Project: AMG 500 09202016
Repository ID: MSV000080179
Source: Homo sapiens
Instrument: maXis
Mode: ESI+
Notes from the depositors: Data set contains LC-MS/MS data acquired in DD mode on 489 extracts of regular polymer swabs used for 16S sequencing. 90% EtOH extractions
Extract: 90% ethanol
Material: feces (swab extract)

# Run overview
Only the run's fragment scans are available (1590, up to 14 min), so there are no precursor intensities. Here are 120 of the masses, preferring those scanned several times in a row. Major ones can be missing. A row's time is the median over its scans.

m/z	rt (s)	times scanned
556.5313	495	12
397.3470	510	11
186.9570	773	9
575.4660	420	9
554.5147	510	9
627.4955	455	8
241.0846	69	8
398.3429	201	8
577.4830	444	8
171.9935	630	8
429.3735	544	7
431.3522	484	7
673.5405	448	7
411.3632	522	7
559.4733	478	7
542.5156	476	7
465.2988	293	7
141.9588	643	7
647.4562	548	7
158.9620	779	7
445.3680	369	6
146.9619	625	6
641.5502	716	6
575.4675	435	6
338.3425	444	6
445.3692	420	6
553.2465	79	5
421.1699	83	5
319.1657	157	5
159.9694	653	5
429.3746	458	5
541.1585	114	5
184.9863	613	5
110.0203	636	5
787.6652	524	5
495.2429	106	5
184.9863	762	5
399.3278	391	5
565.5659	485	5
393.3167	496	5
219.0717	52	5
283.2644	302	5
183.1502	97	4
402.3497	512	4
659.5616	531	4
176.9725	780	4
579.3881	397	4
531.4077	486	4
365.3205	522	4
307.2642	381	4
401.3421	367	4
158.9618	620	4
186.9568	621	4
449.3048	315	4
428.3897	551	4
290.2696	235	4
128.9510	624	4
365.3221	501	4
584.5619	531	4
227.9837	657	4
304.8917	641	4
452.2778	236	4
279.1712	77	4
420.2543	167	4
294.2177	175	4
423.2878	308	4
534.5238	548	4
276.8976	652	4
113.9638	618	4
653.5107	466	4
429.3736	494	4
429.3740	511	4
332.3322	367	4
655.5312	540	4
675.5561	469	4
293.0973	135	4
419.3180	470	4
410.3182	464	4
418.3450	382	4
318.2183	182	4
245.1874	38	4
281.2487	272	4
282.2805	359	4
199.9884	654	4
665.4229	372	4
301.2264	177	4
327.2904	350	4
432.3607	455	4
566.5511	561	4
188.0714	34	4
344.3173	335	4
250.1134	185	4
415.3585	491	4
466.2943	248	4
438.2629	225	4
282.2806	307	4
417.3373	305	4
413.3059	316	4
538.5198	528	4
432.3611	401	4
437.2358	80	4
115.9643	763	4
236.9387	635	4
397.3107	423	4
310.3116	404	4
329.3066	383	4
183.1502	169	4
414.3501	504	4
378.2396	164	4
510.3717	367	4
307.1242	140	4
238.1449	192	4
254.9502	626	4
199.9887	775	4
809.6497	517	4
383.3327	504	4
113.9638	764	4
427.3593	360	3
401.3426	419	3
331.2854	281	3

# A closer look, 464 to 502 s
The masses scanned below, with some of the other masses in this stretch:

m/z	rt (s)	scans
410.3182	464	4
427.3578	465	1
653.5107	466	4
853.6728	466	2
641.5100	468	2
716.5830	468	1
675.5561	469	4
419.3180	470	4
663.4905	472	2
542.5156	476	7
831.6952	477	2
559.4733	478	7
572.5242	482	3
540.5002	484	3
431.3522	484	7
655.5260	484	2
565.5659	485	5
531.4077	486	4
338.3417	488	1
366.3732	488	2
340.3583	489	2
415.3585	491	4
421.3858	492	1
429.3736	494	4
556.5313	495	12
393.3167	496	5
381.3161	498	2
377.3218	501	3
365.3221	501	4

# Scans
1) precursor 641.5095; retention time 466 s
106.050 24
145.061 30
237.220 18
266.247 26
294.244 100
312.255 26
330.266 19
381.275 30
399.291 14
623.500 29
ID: Likely formula C36H68N2O7 ([M+H]+, ion C36H69N2O7+). (p = 0.96). Likely class: Carboxylic acids and derivatives.
Fragment ions: m/z 106.050 C3H8NO3+; m/z 145.061 C5H9N2O3+; m/z 266.247 C17H32NO+; m/z 294.244 C18H32NO2+; m/z 312.255 C18H34NO3+; m/z 330.266 C18H36NO4+; m/z 381.275 C21H37N2O4+; m/z 623.500 C36H67N2O6+ (loss of H2O)
Candidates for C36H68N2O7 [M+H]+, with the chance of each: Topostin D (D640), CCCCCCCCCCCCCC(CC(=O)NCC(=O)NC(CO)C(=O)O)OC(=O)CCCCCCCCCCCC(C)C, p=0.14; CC(C)CCCCCCCCCCCC(=O)OC(CCCCCCCCCCC(C)C)CC(=O)NCC(=O)NC(CO)C(=O)O, p=0.14; NAGlySer 15:0/16:0, CCCCCCCCCCCCCCC(=O)OC(CCCCCCCC)CCCCCCC(=O)NCC(=O)NC(CO)C(=O)O, p=0.04; none of these, p=0.68

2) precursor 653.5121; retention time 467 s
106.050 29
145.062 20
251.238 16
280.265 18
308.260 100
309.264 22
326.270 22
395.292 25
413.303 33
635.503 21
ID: [M+H]+ of C37H68N2O7; a weak lead is CCCCCC=CCCCCCCCC(=O)OC(CCCCCCCC)CCCCCCCC(=O)NCC(=O)NC(CO)C(=O)O or something close to it. (p = 0.52). Likely class: Carboxylic acids and derivatives.
Fragment ions: m/z 106.050 C3H8NO3+; m/z 145.062 C5H9N2O3+; m/z 251.238 C17H31O+; m/z 280.265 C18H34NO+; m/z 308.260 C19H34NO2+; m/z 326.270 C19H36NO3+; m/z 395.292 C22H39N2O4+; m/z 413.303 C22H41N2O5+; m/z 635.503 C37H67N2O6+ (loss of H2O)

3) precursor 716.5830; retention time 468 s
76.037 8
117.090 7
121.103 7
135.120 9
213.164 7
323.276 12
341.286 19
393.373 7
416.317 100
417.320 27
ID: Likely formula C44H77NO6 ([M+H]+, ion C44H78NO6+). (p = 0.86). Likely class: Steroids and steroid derivatives.
Fragment ions: m/z 213.164 C16H21+; m/z 323.276 C24H35+; m/z 341.286 C24H37O+; m/z 393.373 C26H49O2+; m/z 416.317 C26H42NO3+
Candidates for C44H77NO6 [M+H]+, with the chance of each: CCCCCCC(O)CCCCCCCCCCC(=O)OC1CCC2(C)C(CCC3C2CCC2(C)C(C(C)CCC(=O)NCC(=O)O)CCC32)C1 (in silico), p=0.17; none of these, p=0.83

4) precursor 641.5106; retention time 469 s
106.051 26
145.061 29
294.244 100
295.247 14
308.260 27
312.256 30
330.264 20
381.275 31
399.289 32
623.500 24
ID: Likely formula C36H68N2O7 ([M+H]+, ion C36H69N2O7+). (p = 0.96). Likely class: Carboxylic acids and derivatives.
Fragment ions: m/z 106.051 C3H8NO3+; m/z 145.061 C5H9N2O3+; m/z 294.244 C18H32NO2+; m/z 308.260 C19H34NO2+; m/z 330.264 C18H36NO4+; m/z 381.275 C21H37N2O4+; m/z 399.289 C21H39N2O5+; m/z 623.500 C36H67N2O6+ (loss of H2O)
Candidates for C36H68N2O7 [M+H]+, with the chance of each: Topostin D (D640), CCCCCCCCCCCCCC(CC(=O)NCC(=O)NC(CO)C(=O)O)OC(=O)CCCCCCCCCCCC(C)C, p=0.14; CC(C)CCCCCCCCCCCC(=O)OC(CCCCCCCCCCC(C)C)CC(=O)NCC(=O)NC(CO)C(=O)O, p=0.14; NAGlySer 15:0/16:0, CCCCCCCCCCCCCCC(=O)OC(CCCCCCCC)CCCCCCC(=O)NCC(=O)NC(CO)C(=O)O, p=0.04; none of these, p=0.68

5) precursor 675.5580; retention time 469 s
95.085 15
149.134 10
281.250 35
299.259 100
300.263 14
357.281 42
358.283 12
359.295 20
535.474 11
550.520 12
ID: Tentative composition C42H75O6+. A better scan would help confirm this. (p = 0.81).
Fragment ions: m/z 95.085 C7H11+; m/z 149.134 C11H17+; m/z 281.250 C18H33O2+; m/z 299.259 C18H35O3+; m/z 357.281 C24H37O2+; m/z 359.295 C24H39O2+; m/z 535.474 C34H63O4+

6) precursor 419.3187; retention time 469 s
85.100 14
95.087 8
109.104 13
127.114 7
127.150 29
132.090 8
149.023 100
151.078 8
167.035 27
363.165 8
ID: Likely formula C26H42O4 ([M+H]+, ion C26H43O4+). (p = 0.77). Likely class: Benzene and substituted derivatives. A better scan would help confirm this.
Fragment ions: m/z 95.087 C7H11+; m/z 149.023 C8H5O3+; m/z 167.035 C8H7O4+
Candidates for C26H42O4 [M+H]+, with the chance of each: Diisononyl phthalate, CC(C)CCCCCCOC(=O)c1ccccc1C(=O)OCCCCCCC(C)C, p=0.23; bis(3,4,4-trimethylhexyl) benzene-1,2-dicarboxylate, CCC(C)(C)C(C)CCOC(=O)c1ccccc1C(=O)OCCC(C)C(C)(C)CC, p=0.04; Octyl decyl phthalate, CCCCCCCCCCOC(=O)c1ccccc1C(=O)OCCCCCCCC, p=0.04; none of these, p=0.69

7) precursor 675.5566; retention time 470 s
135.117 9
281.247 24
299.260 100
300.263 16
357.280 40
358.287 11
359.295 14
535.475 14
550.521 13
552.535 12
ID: Tentative composition C42H75O6+. A better scan would help confirm this. (p = 0.81).
Fragment ions: m/z 135.117 C10H15+; m/z 281.247 C18H33O2+; m/z 299.260 C18H35O3+; m/z 357.280 C24H37O2+; m/z 358.287 C24H38O2+•; m/z 359.295 C24H39O2+; m/z 535.475 C34H63O4+

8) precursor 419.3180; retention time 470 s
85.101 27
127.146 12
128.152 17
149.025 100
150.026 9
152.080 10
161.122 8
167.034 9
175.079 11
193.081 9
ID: Likely formula C26H42O4 ([M+H]+, ion C26H43O4+). (p = 0.82). Likely class: Benzene and substituted derivatives.
Fragment ions: m/z 85.101 C6H13+; m/z 149.025 C8H5O3+; m/z 167.034 C8H7O4+
Candidates for C26H42O4 [M+H]+, with the chance of each: Diisononyl phthalate, CC(C)CCCCCCOC(=O)c1ccccc1C(=O)OCCCCCCC(C)C, p=0.25; bis(3,4,4-trimethylhexyl) benzene-1,2-dicarboxylate, CCC(C)(C)C(C)CCOC(=O)c1ccccc1C(=O)OCCC(C)C(C)(C)CC, p=0.05; Octyl decyl phthalate, CCCCCCCCCCOC(=O)c1ccccc1C(=O)OCCCCCCCC, p=0.05; none of these, p=0.65

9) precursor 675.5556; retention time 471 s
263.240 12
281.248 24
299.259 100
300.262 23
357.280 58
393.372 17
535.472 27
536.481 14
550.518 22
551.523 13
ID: Tentative composition C42H75O6+. A better scan would help confirm this. (p = 0.81).
Fragment ions: m/z 281.248 C18H33O2+; m/z 299.259 C18H35O3+; m/z 357.280 C24H37O2+; m/z 393.372 C26H49O2+; m/z 535.472 C34H63O4+; m/z 551.523 C39H67O+

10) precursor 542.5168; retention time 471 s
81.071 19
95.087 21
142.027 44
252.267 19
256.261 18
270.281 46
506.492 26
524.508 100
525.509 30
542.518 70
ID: Likely formula C33H67NO4 ([M+H]+, ion C33H68NO4+). (p = 0.99). Likely class: Sphingolipids.
Fragment ions: m/z 81.071 C6H9+; m/z 95.087 C7H11+; m/z 270.281 C17H36NO+; m/z 506.492 C33H64NO2+ (loss of 2 H2O); m/z 524.508 C33H66NO3+ (loss of H2O); m/z 542.518 C33H68NO4+ (precursor)

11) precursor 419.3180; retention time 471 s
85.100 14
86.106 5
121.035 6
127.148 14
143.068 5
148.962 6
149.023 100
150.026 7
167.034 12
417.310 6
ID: The ion is C26H43O4+. A better scan would help confirm this.

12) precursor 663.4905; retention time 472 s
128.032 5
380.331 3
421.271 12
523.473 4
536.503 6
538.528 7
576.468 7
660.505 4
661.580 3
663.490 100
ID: Elutes with scan 1, and the two masses fit one molecule, C36H68N2O7, as [M+H]+ there and [M+Na]+ here. From this scan alone: Not annotated.

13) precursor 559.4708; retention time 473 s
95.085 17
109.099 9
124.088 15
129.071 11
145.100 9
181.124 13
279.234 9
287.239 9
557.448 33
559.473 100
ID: Tentative composition C36H63O4+. A better scan would help confirm this.

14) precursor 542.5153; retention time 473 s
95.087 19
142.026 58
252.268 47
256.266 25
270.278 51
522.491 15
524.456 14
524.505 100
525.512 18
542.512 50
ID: The ion is C33H68NO4+. A better scan would help confirm this.

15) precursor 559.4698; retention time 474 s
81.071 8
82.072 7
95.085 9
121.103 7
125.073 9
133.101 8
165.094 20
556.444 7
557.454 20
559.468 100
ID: Tentative composition C34H64NaO4+. A better scan would help confirm this.

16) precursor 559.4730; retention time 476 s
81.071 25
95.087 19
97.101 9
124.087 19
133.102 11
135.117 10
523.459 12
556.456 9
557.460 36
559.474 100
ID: Tentative composition C36H63O4+.

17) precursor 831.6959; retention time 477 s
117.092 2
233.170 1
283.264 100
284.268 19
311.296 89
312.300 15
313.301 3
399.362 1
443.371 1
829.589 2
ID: Tentative composition C48H95O10+. Another ion of the same compound would help confirm this. (p = 0.69).
Fragment ions: m/z 283.264 C18H35O2+; m/z 311.296 C20H39O2+

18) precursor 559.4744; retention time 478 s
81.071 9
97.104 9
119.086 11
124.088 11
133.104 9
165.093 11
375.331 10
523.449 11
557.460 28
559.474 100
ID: Tentative composition C36H63O4+.

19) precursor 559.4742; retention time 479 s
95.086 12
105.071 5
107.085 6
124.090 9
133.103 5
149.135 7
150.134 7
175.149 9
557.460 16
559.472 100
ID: Tentative composition C36H63O4+. A better scan would help confirm this.

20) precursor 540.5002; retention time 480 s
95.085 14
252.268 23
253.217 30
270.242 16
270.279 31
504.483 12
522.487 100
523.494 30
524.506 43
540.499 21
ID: The ion is C33H66NO4+. A better scan would help confirm this. (p = 0.98).
Fragment ions: m/z 95.085 C7H11+; m/z 252.268 C17H34N+; m/z 253.217 C16H29O2+; m/z 270.242 C16H32NO2+; m/z 270.279 C17H36NO+; m/z 522.487 C33H64NO3+ (loss of H2O); m/z 540.499 C33H66NO4+ (precursor)

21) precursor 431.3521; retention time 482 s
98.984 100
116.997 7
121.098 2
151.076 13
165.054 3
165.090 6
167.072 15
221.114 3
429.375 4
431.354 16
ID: Tentative composition C28H47O3+. A better scan would help confirm this. Much of the strong signal is not assigned to this ion.

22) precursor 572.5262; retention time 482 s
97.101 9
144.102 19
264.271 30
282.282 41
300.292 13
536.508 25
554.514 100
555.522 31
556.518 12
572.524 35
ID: Likely formula C34H69NO5 ([M+H]+, ion C34H70NO5+). (p = 0.94). Likely class: Sphingolipids.
Fragment ions: m/z 97.101 C7H13+; m/z 144.102 C7H14NO2+; m/z 282.282 C18H36NO+; m/z 300.292 C18H38NO2+; m/z 536.508 C34H66NO3+ (loss of 2 H2O); m/z 554.514 C34H68NO4+ (loss of H2O); m/z 572.524 C34H70NO5+ (precursor)

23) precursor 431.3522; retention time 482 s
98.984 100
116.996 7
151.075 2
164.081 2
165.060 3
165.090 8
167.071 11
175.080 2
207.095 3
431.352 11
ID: Tentative composition C28H47O3+. A better scan would help confirm this. Much of the strong signal is not assigned to this ion.

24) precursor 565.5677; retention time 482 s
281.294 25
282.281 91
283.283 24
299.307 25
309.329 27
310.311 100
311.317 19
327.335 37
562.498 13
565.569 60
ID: Likely N-[2-(hexadecanoylamino)ethyl]octadecanamide, CCCCCCCCCCCCCCCCCC(=O)NCCNC(=O)CCCCCCCCCCCCCCC or a close isomer (C36H72N2O2, [M+H]+). (p = 0.71).
Fragment ions: m/z 281.294 C18H37N2+; m/z 282.281 C18H36NO+; m/z 299.307 C18H39N2O+; m/z 309.329 C20H41N2+; m/z 310.311 C20H40NO+; m/z 565.569 C36H73N2O2+ (precursor)

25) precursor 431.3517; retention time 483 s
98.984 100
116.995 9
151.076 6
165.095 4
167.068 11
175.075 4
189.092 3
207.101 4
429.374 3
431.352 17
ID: Tentative composition C28H47O3+. A better scan would help confirm this. Much of the strong signal is not assigned to this ion.

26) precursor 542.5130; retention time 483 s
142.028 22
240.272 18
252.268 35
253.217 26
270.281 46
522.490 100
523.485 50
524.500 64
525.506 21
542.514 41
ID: The ion is C33H68NO4+. A better scan would help confirm this.

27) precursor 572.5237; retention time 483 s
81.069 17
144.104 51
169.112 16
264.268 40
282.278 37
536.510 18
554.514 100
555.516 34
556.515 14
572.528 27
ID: The ion is C34H70NO5+. A better scan would help confirm this.

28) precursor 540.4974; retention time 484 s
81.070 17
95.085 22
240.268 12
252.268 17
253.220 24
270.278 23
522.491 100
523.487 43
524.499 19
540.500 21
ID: Tentative composition C33H66NO4+. (p = 0.60).
Fragment ions: m/z 81.070 C6H9+; m/z 240.268 C16H34N+; m/z 252.268 C17H34N+; m/z 270.278 C17H36NO+; m/z 522.491 C33H64NO3+ (loss of H2O); m/z 540.500 C33H66NO4+ (precursor)

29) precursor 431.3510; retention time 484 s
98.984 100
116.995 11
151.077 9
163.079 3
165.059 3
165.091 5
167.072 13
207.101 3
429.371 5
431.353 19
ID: Tentative composition C28H47O3+. A better scan would help confirm this. Much of the strong signal is not assigned to this ion.

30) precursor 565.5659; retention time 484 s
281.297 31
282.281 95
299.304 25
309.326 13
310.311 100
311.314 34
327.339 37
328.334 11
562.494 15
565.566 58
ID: Likely N-[2-(hexadecanoylamino)ethyl]octadecanamide, CCCCCCCCCCCCCCCCCC(=O)NCCNC(=O)CCCCCCCCCCCCCCC or a close isomer (C36H72N2O2, [M+H]+). (p = 0.71).
Fragment ions: m/z 281.297 C18H37N2+; m/z 282.281 C18H36NO+; m/z 309.326 C20H41N2+; m/z 310.311 C20H40NO+; m/z 327.339 C20H43N2O+; m/z 565.566 C36H73N2O2+ (precursor)

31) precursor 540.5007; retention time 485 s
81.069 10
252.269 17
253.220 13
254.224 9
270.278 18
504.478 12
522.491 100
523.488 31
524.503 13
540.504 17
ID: The ion is C33H66NO4+. (p = 1.00). Likely class: Sphingolipids.
Fragment ions: m/z 81.069 C6H9+; m/z 252.269 C17H34N+; m/z 504.478 C33H62NO2+ (loss of 2 H2O); m/z 522.491 C33H64NO3+ (loss of H2O); m/z 540.504 C33H66NO4+ (precursor)

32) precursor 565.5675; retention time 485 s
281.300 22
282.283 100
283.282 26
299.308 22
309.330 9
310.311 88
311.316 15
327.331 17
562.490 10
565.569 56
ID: The ion is C36H73N2O2+. A better scan would help confirm this.

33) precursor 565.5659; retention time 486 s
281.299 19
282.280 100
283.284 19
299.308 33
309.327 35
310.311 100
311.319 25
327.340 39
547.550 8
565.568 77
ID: Likely N-[2-(hexadecanoylamino)ethyl]octadecanamide, CCCCCCCCCCCCCCCCCC(=O)NCCNC(=O)CCCCCCCCCCCCCCC or a close isomer (C36H72N2O2, [M+H]+). (p = 0.71).
Fragment ions: m/z 282.280 C18H36NO+; m/z 299.308 C18H39N2O+; m/z 309.327 C20H41N2+; m/z 310.311 C20H40NO+; m/z 327.340 C20H43N2O+; m/z 565.568 C36H73N2O2+ (precursor)

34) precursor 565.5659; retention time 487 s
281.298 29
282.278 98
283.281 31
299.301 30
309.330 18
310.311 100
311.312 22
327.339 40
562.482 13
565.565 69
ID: Tentative composition C36H73N2O2+. (p = 0.58).
Fragment ions: m/z 281.298 C18H37N2+; m/z 282.278 C18H36NO+; m/z 310.311 C20H40NO+; m/z 327.339 C20H43N2O+; m/z 565.565 C36H73N2O2+ (precursor)
Candidates for C36H72N2O2 [M+H]+, with the chance of each: N-[2-(hexadecanoylamino)ethyl]octadecanamide, CCCCCCCCCCCCCCCCCC(=O)NCCNC(=O)CCCCCCCCCCCCCCC, p=0.29; N-[4-(hexadecanoylamino)butyl]hexadecanamide, CCCCCCCCCCCCCCCC(=O)NCCCCNC(=O)CCCCCCCCCCCCCCC, p=0.06; none of these, p=0.65

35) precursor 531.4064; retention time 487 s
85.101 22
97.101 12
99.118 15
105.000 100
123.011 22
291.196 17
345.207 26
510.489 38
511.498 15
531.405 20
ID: The ion is C30H59O5S+. A better scan would help confirm this.

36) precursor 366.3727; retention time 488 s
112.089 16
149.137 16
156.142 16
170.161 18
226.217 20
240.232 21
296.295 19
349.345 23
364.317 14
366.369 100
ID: Precursor loses NH3 to 349.345.

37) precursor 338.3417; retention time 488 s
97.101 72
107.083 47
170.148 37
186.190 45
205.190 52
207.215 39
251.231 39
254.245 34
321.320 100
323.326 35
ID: By mass alone: 97.101 C7H13+.

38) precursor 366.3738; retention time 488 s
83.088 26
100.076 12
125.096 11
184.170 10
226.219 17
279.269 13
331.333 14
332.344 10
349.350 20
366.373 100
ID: Tentative composition C24H48NO+.

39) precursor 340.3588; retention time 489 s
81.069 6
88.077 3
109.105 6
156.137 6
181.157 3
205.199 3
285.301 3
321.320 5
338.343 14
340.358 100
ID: Tentative composition C22H46NO+.

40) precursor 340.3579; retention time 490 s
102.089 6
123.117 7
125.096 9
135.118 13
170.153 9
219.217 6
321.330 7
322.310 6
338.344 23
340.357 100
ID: Tentative composition C22H46NO+.

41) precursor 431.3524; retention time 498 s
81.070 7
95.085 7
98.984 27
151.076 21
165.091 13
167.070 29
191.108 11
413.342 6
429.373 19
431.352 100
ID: Tentative composition C28H47O3+. A better scan would help confirm this. (p = 0.81).
Fragment ions: m/z 81.070 C6H9+; m/z 95.085 C7H11+; m/z 151.076 C9H11O2+; m/z 165.091 C10H13O2+; m/z 167.070 C9H11O3+; m/z 191.108 C12H15O2+; m/z 413.342 C28H45O2+ (loss of H2O); m/z 431.352 C28H47O3+ (precursor)

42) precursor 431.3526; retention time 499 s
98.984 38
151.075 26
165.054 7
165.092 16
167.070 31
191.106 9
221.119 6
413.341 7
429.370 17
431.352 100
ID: Tentative composition C28H47O3+. A better scan would help confirm this. (p = 0.82).
Fragment ions: m/z 151.075 C9H11O2+; m/z 165.092 C10H13O2+; m/z 167.070 C9H11O3+; m/z 221.119 C13H17O3+; m/z 413.341 C28H45O2+ (loss of H2O); m/z 431.352 C28H47O3+ (precursor)

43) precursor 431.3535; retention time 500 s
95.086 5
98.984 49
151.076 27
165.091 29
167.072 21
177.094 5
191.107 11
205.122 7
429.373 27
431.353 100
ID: Tentative composition C28H47O3+. A better scan would help confirm this. (p = 0.86).
Fragment ions: m/z 95.086 C7H11+; m/z 151.076 C9H11O2+; m/z 165.091 C10H13O2+; m/z 167.072 C9H11O3+; m/z 191.107 C12H15O2+; m/z 205.122 C13H17O2+; m/z 431.353 C28H47O3+ (precursor)

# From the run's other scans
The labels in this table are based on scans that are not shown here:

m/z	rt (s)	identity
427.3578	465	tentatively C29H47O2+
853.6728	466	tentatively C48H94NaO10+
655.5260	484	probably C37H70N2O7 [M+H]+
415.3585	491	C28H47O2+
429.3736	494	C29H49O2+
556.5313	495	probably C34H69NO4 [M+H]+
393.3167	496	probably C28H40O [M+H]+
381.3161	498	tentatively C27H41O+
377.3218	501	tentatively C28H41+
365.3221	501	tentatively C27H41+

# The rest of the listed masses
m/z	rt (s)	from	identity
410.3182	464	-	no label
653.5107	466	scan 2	tentatively CCCCCC=CCCCCCCCC(=O)OC(CCCCCCCC)CCCCCCCC(=O)NCC(=O)NC(CO)C(=O)O or an isomer, C37H68N2O7 [M+H]+
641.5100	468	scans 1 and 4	probably C36H68N2O7 [M+H]+
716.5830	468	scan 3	probably C44H77NO6 [M+H]+
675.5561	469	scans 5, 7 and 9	tentatively C42H75O6+
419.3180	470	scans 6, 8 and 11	probably C26H42O4 [M+H]+
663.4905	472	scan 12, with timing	probably [M+Na]+ of the molecule that gives 641.5100 (C36H68N2O7)
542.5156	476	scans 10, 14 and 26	probably C33H67NO4 [M+H]+
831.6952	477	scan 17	tentatively C48H95O10+
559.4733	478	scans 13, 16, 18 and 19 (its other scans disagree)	tentatively C36H63O4+
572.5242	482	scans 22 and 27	probably C34H69NO5 [M+H]+
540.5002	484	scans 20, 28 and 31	probably C33H66NO4+
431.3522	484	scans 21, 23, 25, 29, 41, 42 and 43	tentatively C28H47O3+ (the spectrum may be mixed)
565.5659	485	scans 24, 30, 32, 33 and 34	likely N-[2-(hexadecanoylamino)ethyl]octadecanamide or an isomer, C36H72N2O2 [M+H]+, usually a lab contaminant
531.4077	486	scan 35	probably C30H59O5S+
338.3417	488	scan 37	no label
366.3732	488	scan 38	tentatively C24H48NO+
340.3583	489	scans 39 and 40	tentatively C22H46NO+
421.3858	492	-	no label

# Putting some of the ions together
- At 468 s, 2 masses probably come from one molecule, C36H68N2O7: 641.5100 [M+H]+ and 663.4905 [M+Na]+.